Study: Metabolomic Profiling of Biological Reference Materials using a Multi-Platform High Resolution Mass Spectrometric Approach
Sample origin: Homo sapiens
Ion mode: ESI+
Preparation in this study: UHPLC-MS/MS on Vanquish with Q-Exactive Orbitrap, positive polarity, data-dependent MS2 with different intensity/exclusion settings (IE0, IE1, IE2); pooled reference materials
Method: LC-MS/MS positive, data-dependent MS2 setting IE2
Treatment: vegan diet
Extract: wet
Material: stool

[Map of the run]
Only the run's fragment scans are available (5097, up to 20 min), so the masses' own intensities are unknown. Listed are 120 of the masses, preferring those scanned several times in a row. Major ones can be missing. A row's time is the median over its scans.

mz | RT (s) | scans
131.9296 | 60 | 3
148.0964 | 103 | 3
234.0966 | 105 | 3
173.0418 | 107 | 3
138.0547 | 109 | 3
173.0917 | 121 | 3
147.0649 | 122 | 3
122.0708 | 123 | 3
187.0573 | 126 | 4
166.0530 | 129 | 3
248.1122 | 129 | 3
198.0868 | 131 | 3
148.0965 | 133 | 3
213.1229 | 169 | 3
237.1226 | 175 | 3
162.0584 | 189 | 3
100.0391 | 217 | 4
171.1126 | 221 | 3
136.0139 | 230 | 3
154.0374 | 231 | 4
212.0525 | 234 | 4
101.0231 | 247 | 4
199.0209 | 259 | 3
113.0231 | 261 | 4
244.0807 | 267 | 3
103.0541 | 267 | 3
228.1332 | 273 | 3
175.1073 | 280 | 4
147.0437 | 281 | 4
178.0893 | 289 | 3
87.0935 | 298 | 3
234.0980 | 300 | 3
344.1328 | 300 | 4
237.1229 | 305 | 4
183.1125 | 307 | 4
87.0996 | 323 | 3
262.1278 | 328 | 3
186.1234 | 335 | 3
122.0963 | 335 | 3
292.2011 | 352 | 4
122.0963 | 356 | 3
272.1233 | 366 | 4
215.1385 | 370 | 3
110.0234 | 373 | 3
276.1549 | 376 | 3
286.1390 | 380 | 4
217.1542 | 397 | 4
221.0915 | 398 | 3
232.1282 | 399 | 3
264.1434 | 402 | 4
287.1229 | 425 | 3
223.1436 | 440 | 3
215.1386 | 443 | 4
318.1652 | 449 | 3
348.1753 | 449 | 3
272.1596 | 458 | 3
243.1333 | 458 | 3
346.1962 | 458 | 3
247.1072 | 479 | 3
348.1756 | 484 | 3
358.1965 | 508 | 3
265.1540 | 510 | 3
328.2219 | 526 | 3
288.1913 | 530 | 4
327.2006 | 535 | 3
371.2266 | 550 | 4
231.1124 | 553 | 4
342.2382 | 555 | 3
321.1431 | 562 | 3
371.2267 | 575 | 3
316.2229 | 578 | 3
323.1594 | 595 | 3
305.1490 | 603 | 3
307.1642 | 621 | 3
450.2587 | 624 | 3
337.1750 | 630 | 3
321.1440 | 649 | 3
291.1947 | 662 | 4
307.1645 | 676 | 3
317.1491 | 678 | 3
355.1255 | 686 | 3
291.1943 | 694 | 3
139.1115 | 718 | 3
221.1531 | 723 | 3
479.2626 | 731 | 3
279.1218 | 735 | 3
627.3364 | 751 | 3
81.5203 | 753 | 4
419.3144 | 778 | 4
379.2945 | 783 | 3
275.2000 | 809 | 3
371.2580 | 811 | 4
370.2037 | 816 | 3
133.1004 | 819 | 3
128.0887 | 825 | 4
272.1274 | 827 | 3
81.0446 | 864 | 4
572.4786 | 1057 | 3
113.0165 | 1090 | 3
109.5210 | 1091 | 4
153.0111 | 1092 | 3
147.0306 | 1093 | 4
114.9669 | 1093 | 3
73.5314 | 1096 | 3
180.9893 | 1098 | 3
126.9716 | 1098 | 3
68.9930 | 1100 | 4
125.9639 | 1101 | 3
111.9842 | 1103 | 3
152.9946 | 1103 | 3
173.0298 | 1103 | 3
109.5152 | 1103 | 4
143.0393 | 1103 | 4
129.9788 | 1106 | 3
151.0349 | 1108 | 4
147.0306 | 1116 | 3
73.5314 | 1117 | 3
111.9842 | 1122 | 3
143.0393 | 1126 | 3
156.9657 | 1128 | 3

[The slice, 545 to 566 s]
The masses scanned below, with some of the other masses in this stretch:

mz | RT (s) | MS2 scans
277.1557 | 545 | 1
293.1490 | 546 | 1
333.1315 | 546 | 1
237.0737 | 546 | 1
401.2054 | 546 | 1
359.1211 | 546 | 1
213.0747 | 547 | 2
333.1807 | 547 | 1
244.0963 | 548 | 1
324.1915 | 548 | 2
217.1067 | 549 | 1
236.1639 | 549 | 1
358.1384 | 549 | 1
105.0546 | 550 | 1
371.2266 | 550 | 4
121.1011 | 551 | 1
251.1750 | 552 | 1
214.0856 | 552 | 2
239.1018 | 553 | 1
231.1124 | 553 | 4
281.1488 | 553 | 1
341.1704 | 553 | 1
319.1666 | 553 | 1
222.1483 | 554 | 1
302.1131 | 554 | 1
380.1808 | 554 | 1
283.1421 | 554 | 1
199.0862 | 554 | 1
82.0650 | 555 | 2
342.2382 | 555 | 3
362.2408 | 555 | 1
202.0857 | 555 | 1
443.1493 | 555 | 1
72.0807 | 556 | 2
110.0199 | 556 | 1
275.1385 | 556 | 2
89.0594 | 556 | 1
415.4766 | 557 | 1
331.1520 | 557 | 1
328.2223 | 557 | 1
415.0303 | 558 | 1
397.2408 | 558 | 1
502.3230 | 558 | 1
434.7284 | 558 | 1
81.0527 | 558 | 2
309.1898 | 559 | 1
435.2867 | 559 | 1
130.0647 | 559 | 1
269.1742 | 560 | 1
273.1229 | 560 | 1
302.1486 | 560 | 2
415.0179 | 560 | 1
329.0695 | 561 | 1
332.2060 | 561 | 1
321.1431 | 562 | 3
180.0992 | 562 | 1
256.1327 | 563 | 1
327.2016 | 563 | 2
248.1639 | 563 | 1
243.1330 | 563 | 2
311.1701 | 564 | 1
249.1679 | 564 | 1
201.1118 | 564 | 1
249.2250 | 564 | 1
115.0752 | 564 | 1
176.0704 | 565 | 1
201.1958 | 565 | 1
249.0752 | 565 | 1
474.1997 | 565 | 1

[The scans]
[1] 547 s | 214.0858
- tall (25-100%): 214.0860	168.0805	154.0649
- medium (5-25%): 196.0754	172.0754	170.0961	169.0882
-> The ion is C13H12NO2+.
Fragment ions: 214.0860: C13H12NO2+ precursor | 196.0754: C13H10NO+ | 172.0754: C11H10NO+ | 170.0961: C12H12N+ | 168.0805: C12H10N+ | 154.0649: C11H8N+

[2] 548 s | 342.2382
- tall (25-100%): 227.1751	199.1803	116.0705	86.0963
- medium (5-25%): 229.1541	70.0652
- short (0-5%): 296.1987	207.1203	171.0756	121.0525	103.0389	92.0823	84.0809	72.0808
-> [M+H]+ of C17H31N3O4; a weak lead is Ile-Ile-Pro, CCC(C)C(N)C(=O)NC(C(=O)N1CCCC1C(=O)O)C(C)CC or something close to it. Class: Carboxylic acids and derivatives.
Chance of each structure for C17H31N3O4 [M+H]+: Ile-Ile-Pro, CCC(C)C(N)C(=O)NC(C(=O)N1CCCC1C(=O)O)C(C)CC, p=0.25 | Ile-Leu-Pro, CCC(C)C(N)C(=O)NC(CC(C)C)C(=O)N1CCCC1C(=O)O, p=0.08 | Leu-Ile-Pro, CCC(C)C(NC(=O)C(N)CC(C)C)C(=O)N1CCCC1C(=O)O, p=0.05 | Leu-Leu-Pro, CC(C)CC(N)C(=O)NC(CC(C)C)C(=O)N1CCCC1C(=O)O, p=0.05 | something else, p=0.57
Fragment ions: 229.1541: C11H21N2O3+ | 227.1751: C12H23N2O2+ | 199.1803: C11H23N2O+ | 116.0705: C5H10NO2+ | 86.0963: C5H12N+ | 72.0808: C4H10N+ | 70.0652: C4H8N+

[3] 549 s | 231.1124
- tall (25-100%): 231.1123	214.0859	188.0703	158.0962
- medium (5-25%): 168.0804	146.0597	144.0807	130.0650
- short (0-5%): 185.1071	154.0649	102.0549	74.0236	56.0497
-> [M+H]+, C13H14N2O2, CC1NC(C(=O)O)Cc2c1[nH]c1ccccc21, Tetrahydroharman-3-carboxylic acid [level 2]. (Alkaloids and derivatives > Harmala alkaloids).
Fragment ions: 231.1123: C13H15N2O2+ precursor | 214.0859: C13H12NO2+ | 188.0703: C11H10NO2+ | 185.1071: C12H13N2+ | 168.0804: C12H10N+ | 158.0962: C11H12N+ | 154.0649: C11H8N+ | 146.0597: C9H8NO+ | 144.0807: C10H10N+ | 130.0650: C9H8N+ indolylmethyl (quinolinium) | 102.0549: C4H8NO2+ | 74.0236: C2H4NO2+ | 56.0497: C3H6N+

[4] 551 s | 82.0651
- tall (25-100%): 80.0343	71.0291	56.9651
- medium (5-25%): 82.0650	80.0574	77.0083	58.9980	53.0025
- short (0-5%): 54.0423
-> The ion is C5H8N+. This ion alone may not settle the call. Some main peaks are unassigned, so the spectrum may be mixed.

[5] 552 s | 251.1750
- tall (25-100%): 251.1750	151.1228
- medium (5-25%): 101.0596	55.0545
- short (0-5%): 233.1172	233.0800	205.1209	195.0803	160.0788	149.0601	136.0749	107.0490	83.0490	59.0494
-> The ion is C14H23N2O2+.
Fragment ions: 251.1750: C14H23N2O2+ precursor | 151.1228: C9H15N2+ | 107.0490: C7H7O+ | 101.0596: C5H9O2+ | 83.0490: C5H7O+ | 59.0494: C3H7O+ | 55.0545: C4H7+

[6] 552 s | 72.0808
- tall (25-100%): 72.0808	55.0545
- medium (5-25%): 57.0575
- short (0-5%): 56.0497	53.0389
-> The ion is C4H10N+.
Fragment ions: 72.0808: C4H10N+ precursor | 55.0545: C4H7+

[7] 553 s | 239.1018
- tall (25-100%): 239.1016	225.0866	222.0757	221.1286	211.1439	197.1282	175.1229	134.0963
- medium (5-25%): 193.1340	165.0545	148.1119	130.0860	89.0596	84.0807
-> The ion is C11H15N2O4+. A better scan would help confirm this.

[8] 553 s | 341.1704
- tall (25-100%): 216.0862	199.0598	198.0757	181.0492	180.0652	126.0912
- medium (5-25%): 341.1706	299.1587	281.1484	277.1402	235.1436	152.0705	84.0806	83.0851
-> Tentative composition C16H25N2O6+.
Fragment ions: 341.1706: C16H25N2O6+ precursor | 299.1587: C14H23N2O5+ | 281.1484: C14H21N2O4+ | 235.1436: C13H19N2O2+ | 216.0862: C9H14NO5+ | 199.0598: C9H11O5+ | 198.0757: C9H12NO4+ | 181.0492: C9H9O4+ | 180.0652: C9H10NO3+ | 152.0705: C8H10NO2+ | 126.0912: C7H12NO+ | 84.0806: C5H10N+ | 83.0851: C6H11+

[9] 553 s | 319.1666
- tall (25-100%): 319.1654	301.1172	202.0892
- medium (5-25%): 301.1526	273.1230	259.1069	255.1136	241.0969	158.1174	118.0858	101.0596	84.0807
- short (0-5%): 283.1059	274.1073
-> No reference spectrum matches. Formula: undetermined. By mass alone: 158.1174 C8H16NO2+, 118.0858 C5H12NO2+, 101.0596 C5H9O2+, 84.0807 C5H10N+.

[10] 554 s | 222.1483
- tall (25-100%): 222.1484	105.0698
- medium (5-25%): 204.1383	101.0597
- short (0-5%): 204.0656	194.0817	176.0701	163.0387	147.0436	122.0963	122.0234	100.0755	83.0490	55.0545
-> The ion is C13H20NO2+.
Fragment ions: 222.1484: C13H20NO2+ precursor | 204.1383: C13H18NO+ | 122.0963: C8H12N+ | 122.0234: C6H4NO2+ | 105.0698: C8H9+ | 101.0597: C5H9O2+ | 83.0490: C5H7O+ | 55.0545: C4H7+

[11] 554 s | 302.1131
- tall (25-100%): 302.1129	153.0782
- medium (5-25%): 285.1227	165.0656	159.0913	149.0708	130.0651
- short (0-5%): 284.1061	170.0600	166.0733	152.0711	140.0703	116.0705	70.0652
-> Likely formula C15H15N3O4 ([M+H]+, ion C15H16N3O4+).
Fragment ions: 302.1129: C15H16N3O4+ precursor | 170.0600: C11H8NO+ | 165.0656: C8H9N2O2+ | 159.0913: C10H11N2+ | 153.0782: C8H11NO2+• | 152.0711: C8H10NO2+ | 149.0708: C8H9N2O+ | 140.0703: C7H10NO2+ | 130.0651: C9H8N+ | 116.0705: C5H10NO2+ | 70.0652: C4H8N+

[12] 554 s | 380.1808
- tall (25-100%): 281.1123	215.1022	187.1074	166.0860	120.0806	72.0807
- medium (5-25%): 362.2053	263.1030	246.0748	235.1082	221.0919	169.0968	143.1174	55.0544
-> [M+H]+ of C18H25N3O6; a weak lead is Val-Asp-Phe, CC(C)C(N)C(=O)NC(CC(=O)O)C(=O)NC(Cc1ccccc1)C(=O)O or something close to it. Class: Polypeptides.
Fragment ions: 281.1123: C13H17N2O5+ | 263.1030: C13H15N2O4+ | 246.0748: C13H12NO4+ | 235.1082: C12H15N2O3+ | 221.0919: C11H13N2O3+ | 215.1022: C9H15N2O4+ | 187.1074: C8H15N2O3+ | 169.0968: C8H13N2O2+ | 166.0860: C9H12NO2+ | 143.1174: C7H15N2O+ | 120.0806: C8H10N+ | 72.0807: C4H10N+ | 55.0544: C4H7+

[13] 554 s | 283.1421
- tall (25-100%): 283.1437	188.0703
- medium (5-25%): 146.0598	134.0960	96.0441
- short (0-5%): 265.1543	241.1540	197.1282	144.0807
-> The ion is C17H19N2O2+.
Chance of each structure for C17H18N2O2 [M+H]+: 2-(2,5-dimethylpyrrol-1-yl)-3-(1H-indol-3-yl)propanoic acid, Cc1ccc(C)n1C(Cc1c[nH]c2ccccc12)C(=O)O, p=0.36 | something else, p=0.64
Fragment ions: 283.1437: C17H19N2O2+ precursor | 188.0703: C11H10NO2+ | 146.0598: C9H8NO+ | 134.0960: C9H12N+ | 96.0441: C5H6NO+

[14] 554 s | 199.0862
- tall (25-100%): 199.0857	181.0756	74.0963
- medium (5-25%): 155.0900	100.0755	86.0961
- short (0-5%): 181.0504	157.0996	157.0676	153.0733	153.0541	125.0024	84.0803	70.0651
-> Tentative composition C12H11N2O+. This spectrum alone may not be enough to confirm it.

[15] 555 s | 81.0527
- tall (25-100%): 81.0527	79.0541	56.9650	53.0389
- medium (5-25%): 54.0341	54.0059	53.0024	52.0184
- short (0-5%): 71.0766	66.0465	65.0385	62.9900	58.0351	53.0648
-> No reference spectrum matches. Formula: undetermined.

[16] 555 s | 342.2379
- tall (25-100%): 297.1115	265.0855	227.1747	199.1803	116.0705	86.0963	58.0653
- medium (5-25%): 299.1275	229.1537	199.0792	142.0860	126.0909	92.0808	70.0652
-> The ion is C17H32N3O4+.
Fragment ions: 229.1537: C11H21N2O3+ | 227.1747: C12H23N2O2+ | 199.1803: C11H23N2O+ | 142.0860: C7H12NO2+ | 126.0909: C7H12NO+ | 116.0705: C5H10NO2+ | 86.0963: C5H12N+ | 70.0652: C4H8N+ | 58.0653: C3H8N+

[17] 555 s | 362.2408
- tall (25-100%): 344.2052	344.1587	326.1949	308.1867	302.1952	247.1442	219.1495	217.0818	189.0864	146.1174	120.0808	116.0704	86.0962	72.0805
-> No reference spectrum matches. Formula: undetermined. By mass alone: 146.1174 C7H16NO2+, 120.0808 C8H10N+, 116.0704 C5H10NO2+, 86.0962 C5H12N+, 72.0805 C4H10N+. Commonly read as 120.0808 (phenylalanine immonium), 86.0962 (leucine or isoleucine immonium), though other structures fit.

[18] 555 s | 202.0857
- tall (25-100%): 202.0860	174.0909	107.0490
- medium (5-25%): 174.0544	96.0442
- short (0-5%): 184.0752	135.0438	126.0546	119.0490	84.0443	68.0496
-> Tentative composition C12H12NO2+. Possibly formed in the source.
Fragment ions: 202.0860: C12H12NO2+ precursor | 174.0909: C11H12NO+ | 174.0544: C10H8NO2+ | 107.0490: C7H7O+ | 96.0442: C5H6NO+

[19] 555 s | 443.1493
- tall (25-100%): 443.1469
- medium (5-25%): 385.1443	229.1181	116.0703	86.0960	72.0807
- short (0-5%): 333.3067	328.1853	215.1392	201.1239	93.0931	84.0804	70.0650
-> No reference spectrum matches. Candidate ion formulas, none certain: C15H27N2O13+, score 0.53. If right, neutral C15H26N2O13, [M+H]+. If C15H27N2O13+: fragments: 385.1443 C13H25N2O11+, 229.1181 C10H17N2O4+, 215.1392 C10H19N2O3+, 201.1239 C9H17N2O3+, 116.0703 C5H10NO2+, 86.0960 C5H12N+, 84.0804 C5H10N+, 72.0807 C4H10N+, 70.0650 C4H8N+.

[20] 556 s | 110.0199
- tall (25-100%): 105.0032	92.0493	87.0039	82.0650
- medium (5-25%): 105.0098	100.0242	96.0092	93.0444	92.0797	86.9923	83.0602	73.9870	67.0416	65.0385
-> Likely inorganic or metal-containing ion. A better scan would help confirm this.

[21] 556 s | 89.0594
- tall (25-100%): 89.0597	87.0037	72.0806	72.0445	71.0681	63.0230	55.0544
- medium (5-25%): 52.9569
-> Tentative composition C4H9O2+. Possibly formed in the source.

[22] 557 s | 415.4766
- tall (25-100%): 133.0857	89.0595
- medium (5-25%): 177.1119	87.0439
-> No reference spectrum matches. Formula: undetermined. By mass alone: 133.0857 C6H13O3+, 89.0595 C4H9O2+, 87.0439 C4H7O2+. Commonly read as 133.0857 (polyethylene glycol unit), 89.0595 (polyethylene glycol unit), though other structures fit.

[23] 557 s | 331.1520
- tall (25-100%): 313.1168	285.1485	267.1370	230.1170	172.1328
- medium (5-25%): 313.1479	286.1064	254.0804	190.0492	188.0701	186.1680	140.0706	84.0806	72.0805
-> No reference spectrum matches. Formula: undetermined. Mass differences fit CH2O2 + H2O to 267.1370. By mass alone: 172.1328 C9H18NO2+, 140.0706 C7H10NO2+, 84.0806 C5H10N+, 72.0805 C4H10N+. Commonly read as 84.0806 (lysine or pipecolate immonium), though other structures fit.

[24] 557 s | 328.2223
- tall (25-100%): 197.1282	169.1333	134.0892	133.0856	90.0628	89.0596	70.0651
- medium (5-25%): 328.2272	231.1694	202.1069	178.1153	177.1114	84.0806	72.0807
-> Likely formula C16H29N3O4 ([M+H]+, ion C16H30N3O4+).
Fragment ions: 231.1694: C11H23N2O3+ | 202.1069: C9H16NO4+ | 197.1282: C10H17N2O2+ | 169.1333: C9H17N2O+ | 84.0806: C5H10N+ | 72.0807: C4H10N+ | 70.0651: C4H8N+

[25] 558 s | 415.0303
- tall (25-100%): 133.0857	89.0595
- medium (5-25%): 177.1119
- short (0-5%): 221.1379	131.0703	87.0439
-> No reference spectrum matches. Formula: undetermined. By mass alone: 133.0857 C6H13O3+, 89.0595 C4H9O2+. Commonly read as 133.0857 (polyethylene glycol unit), 89.0595 (polyethylene glycol unit), though other structures fit.

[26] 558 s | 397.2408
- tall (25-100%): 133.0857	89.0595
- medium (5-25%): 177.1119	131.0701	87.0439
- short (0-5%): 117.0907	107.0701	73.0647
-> Tentative composition C18H37O9+.
Chance of each structure: Nonaethylene glycol, OCCOCCOCCOCCOCCOCCOCCOCCOCCO as [M+H-H2O]+, p=0.29 | C=COCCOCCOCCOCCOCCOCCOCCOCCO as [M+H]+, p=0.23 | 1,4,7,10,13,16,19,22,25-nonaoxacycloheptacosane, C1COCCOCCOCCOCCOCCOCCOCCOCCO1 as [M+H]+, p=0.11 | CCOCCOCCOCCOCCOCCOCCOCCC(=O)OC as [M+H]+, p=0.06 | something else, p=0.31
Fragment ions: 177.1119: C8H17O4+ | 133.0857: C6H13O3+ | 131.0701: C6H11O3+ | 89.0595: C4H9O2+ | 87.0439: C4H7O2+ | 73.0647: C4H9O+

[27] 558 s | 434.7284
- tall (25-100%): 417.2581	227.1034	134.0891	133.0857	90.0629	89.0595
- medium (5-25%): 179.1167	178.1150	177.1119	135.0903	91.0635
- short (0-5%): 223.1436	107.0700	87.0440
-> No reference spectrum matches. Formula: undetermined. By mass alone: 133.0857 C6H13O3+, 89.0595 C4H9O2+. Commonly read as 133.0857 (polyethylene glycol unit), 89.0595 (polyethylene glycol unit), though other structures fit.

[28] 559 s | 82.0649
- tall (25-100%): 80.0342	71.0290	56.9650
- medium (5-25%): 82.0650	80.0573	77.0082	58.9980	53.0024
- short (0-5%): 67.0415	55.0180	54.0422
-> The ion is C5H8N+. This ion alone may not settle the call. Some main peaks are unassigned, so the spectrum may be mixed.

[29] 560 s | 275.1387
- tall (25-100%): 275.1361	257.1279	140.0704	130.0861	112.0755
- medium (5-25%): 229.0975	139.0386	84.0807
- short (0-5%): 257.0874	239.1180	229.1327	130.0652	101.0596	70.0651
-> Likely formula C15H18N2O3 ([M+H]+, ion C15H19N2O3+).
Chance of each structure for C15H18N2O3 [M+H]+: O=C(O)CCCCNCC(=O)c1c[nH]c2ccccc12 (in silico), p=0.10 | something else, p=0.90
Fragment ions: 275.1361: C15H19N2O3+ precursor | 257.1279: C15H17N2O2+ | 229.1327: C14H17N2O+ | 229.0975: C13H13N2O2+ | 140.0704: C7H10NO2+ | 139.0386: C7H7O3+ | 130.0861: C6H12NO2+ | 130.0652: C9H8N+ | 112.0755: C6H10NO+ | 101.0596: C5H9O2+ | 84.0807: C5H10N+

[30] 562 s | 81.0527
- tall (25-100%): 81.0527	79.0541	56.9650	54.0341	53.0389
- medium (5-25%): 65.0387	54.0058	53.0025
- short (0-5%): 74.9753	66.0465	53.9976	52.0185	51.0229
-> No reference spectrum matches. Formula: undetermined.

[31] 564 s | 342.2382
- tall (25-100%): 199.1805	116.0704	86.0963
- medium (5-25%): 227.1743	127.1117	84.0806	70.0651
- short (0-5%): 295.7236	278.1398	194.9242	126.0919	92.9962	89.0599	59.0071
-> [M+H]+ of C17H31N3O4; a weak lead is Ile-Ile-Pro, CCC(C)C(N)C(=O)NC(C(=O)N1CCCC1C(=O)O)C(C)CC or something close to it. Class: Carboxylic acids and derivatives.
Chance of each structure for C17H31N3O4 [M+H]+: Ile-Ile-Pro, CCC(C)C(N)C(=O)NC(C(=O)N1CCCC1C(=O)O)C(C)CC, p=0.25 | Ile-Leu-Pro, CCC(C)C(N)C(=O)NC(CC(C)C)C(=O)N1CCCC1C(=O)O, p=0.08 | Leu-Ile-Pro, CCC(C)C(NC(=O)C(N)CC(C)C)C(=O)N1CCCC1C(=O)O, p=0.05 | Leu-Leu-Pro, CC(C)CC(N)C(=O)NC(CC(C)C)C(=O)N1CCCC1C(=O)O, p=0.05 | something else, p=0.57
Fragment ions: 227.1743: C12H23N2O2+ | 199.1805: C11H23N2O+ | 127.1117: C8H15O+ | 116.0704: C5H10NO2+ | 86.0963: C5H12N+ | 84.0806: C5H10N+ | 70.0651: C4H8N+

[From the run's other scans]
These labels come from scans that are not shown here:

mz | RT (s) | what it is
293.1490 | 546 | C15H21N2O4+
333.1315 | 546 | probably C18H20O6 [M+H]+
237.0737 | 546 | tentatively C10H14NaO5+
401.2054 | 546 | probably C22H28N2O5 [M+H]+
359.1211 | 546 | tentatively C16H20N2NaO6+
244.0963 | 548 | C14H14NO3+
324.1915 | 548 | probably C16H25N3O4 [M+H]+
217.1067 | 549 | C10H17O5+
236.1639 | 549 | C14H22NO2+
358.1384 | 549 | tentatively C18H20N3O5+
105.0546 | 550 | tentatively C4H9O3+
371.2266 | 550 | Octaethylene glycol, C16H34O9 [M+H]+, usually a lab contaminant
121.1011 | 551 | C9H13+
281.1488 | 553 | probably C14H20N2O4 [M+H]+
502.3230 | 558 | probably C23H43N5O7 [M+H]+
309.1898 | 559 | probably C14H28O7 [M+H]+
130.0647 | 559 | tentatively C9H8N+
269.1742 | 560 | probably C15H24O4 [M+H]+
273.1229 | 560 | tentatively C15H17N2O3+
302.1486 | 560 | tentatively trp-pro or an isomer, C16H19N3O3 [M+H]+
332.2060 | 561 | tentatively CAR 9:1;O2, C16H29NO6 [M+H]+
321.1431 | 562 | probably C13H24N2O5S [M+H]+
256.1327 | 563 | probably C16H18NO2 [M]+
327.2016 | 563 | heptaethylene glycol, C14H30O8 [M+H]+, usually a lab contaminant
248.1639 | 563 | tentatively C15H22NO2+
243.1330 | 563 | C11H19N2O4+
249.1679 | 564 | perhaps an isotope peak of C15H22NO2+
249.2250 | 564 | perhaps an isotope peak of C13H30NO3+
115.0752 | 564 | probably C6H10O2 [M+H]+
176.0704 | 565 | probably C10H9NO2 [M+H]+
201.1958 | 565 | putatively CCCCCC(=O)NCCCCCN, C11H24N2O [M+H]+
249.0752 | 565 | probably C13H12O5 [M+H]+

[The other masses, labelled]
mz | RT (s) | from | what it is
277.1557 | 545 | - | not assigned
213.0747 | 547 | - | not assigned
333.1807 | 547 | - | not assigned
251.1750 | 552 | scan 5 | C14H23N2O2+
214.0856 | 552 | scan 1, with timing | probably [M+H-NH3]+ of the molecule that gives 231.1124 (putatively Tetrahydroharman-3-carboxylic acid)
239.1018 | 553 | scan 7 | probably C11H15N2O4+
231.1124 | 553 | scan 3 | putatively Tetrahydroharman-3-carboxylic acid, C13H14N2O2 [M+H]+
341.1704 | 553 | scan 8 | tentatively C16H25N2O6+
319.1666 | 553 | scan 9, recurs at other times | not assigned (perhaps background, or a peak's tail)
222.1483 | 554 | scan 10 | C13H20NO2+
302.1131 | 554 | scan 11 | probably C15H15N3O4 [M+H]+
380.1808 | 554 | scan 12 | tentatively Val-Asp-Phe or an isomer, C18H25N3O6 [M+H]+
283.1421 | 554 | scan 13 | C17H19N2O2+
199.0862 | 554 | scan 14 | tentatively C12H11N2O+
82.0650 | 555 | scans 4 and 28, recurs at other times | probably C5H8N+ (the spectrum may be mixed) (perhaps background, or a peak's tail)
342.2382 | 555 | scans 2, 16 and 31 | tentatively Ile-Ile-Pro or an isomer, C17H31N3O4 [M+H]+
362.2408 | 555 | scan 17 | not assigned
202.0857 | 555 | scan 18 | tentatively C12H12NO2+
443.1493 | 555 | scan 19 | not assigned
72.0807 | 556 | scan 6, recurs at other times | C4H10N+ (perhaps background, or a peak's tail)
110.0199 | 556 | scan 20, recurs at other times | probably an inorganic or metal-containing ion (perhaps background, or a peak's tail)
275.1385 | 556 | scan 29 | probably C15H18N2O3 [M+H]+
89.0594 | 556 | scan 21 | tentatively C4H9O2+
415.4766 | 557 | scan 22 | not assigned
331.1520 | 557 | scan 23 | not assigned
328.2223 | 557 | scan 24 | probably C16H29N3O4 [M+H]+
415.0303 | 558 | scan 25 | not assigned
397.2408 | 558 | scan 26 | tentatively C18H37O9+
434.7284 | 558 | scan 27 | not assigned
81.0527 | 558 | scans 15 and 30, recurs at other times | not assigned (perhaps background, or a peak's tail)
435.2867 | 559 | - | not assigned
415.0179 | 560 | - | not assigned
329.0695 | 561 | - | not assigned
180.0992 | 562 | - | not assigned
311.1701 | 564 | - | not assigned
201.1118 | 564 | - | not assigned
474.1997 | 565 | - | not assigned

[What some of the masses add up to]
- At 553 s, 2 masses probably come from one molecule, putatively Tetrahydroharman-3-carboxylic acid (C13H14N2O2): 231.1124 [M+H]+ and 214.0856 [M+H-NH3]+.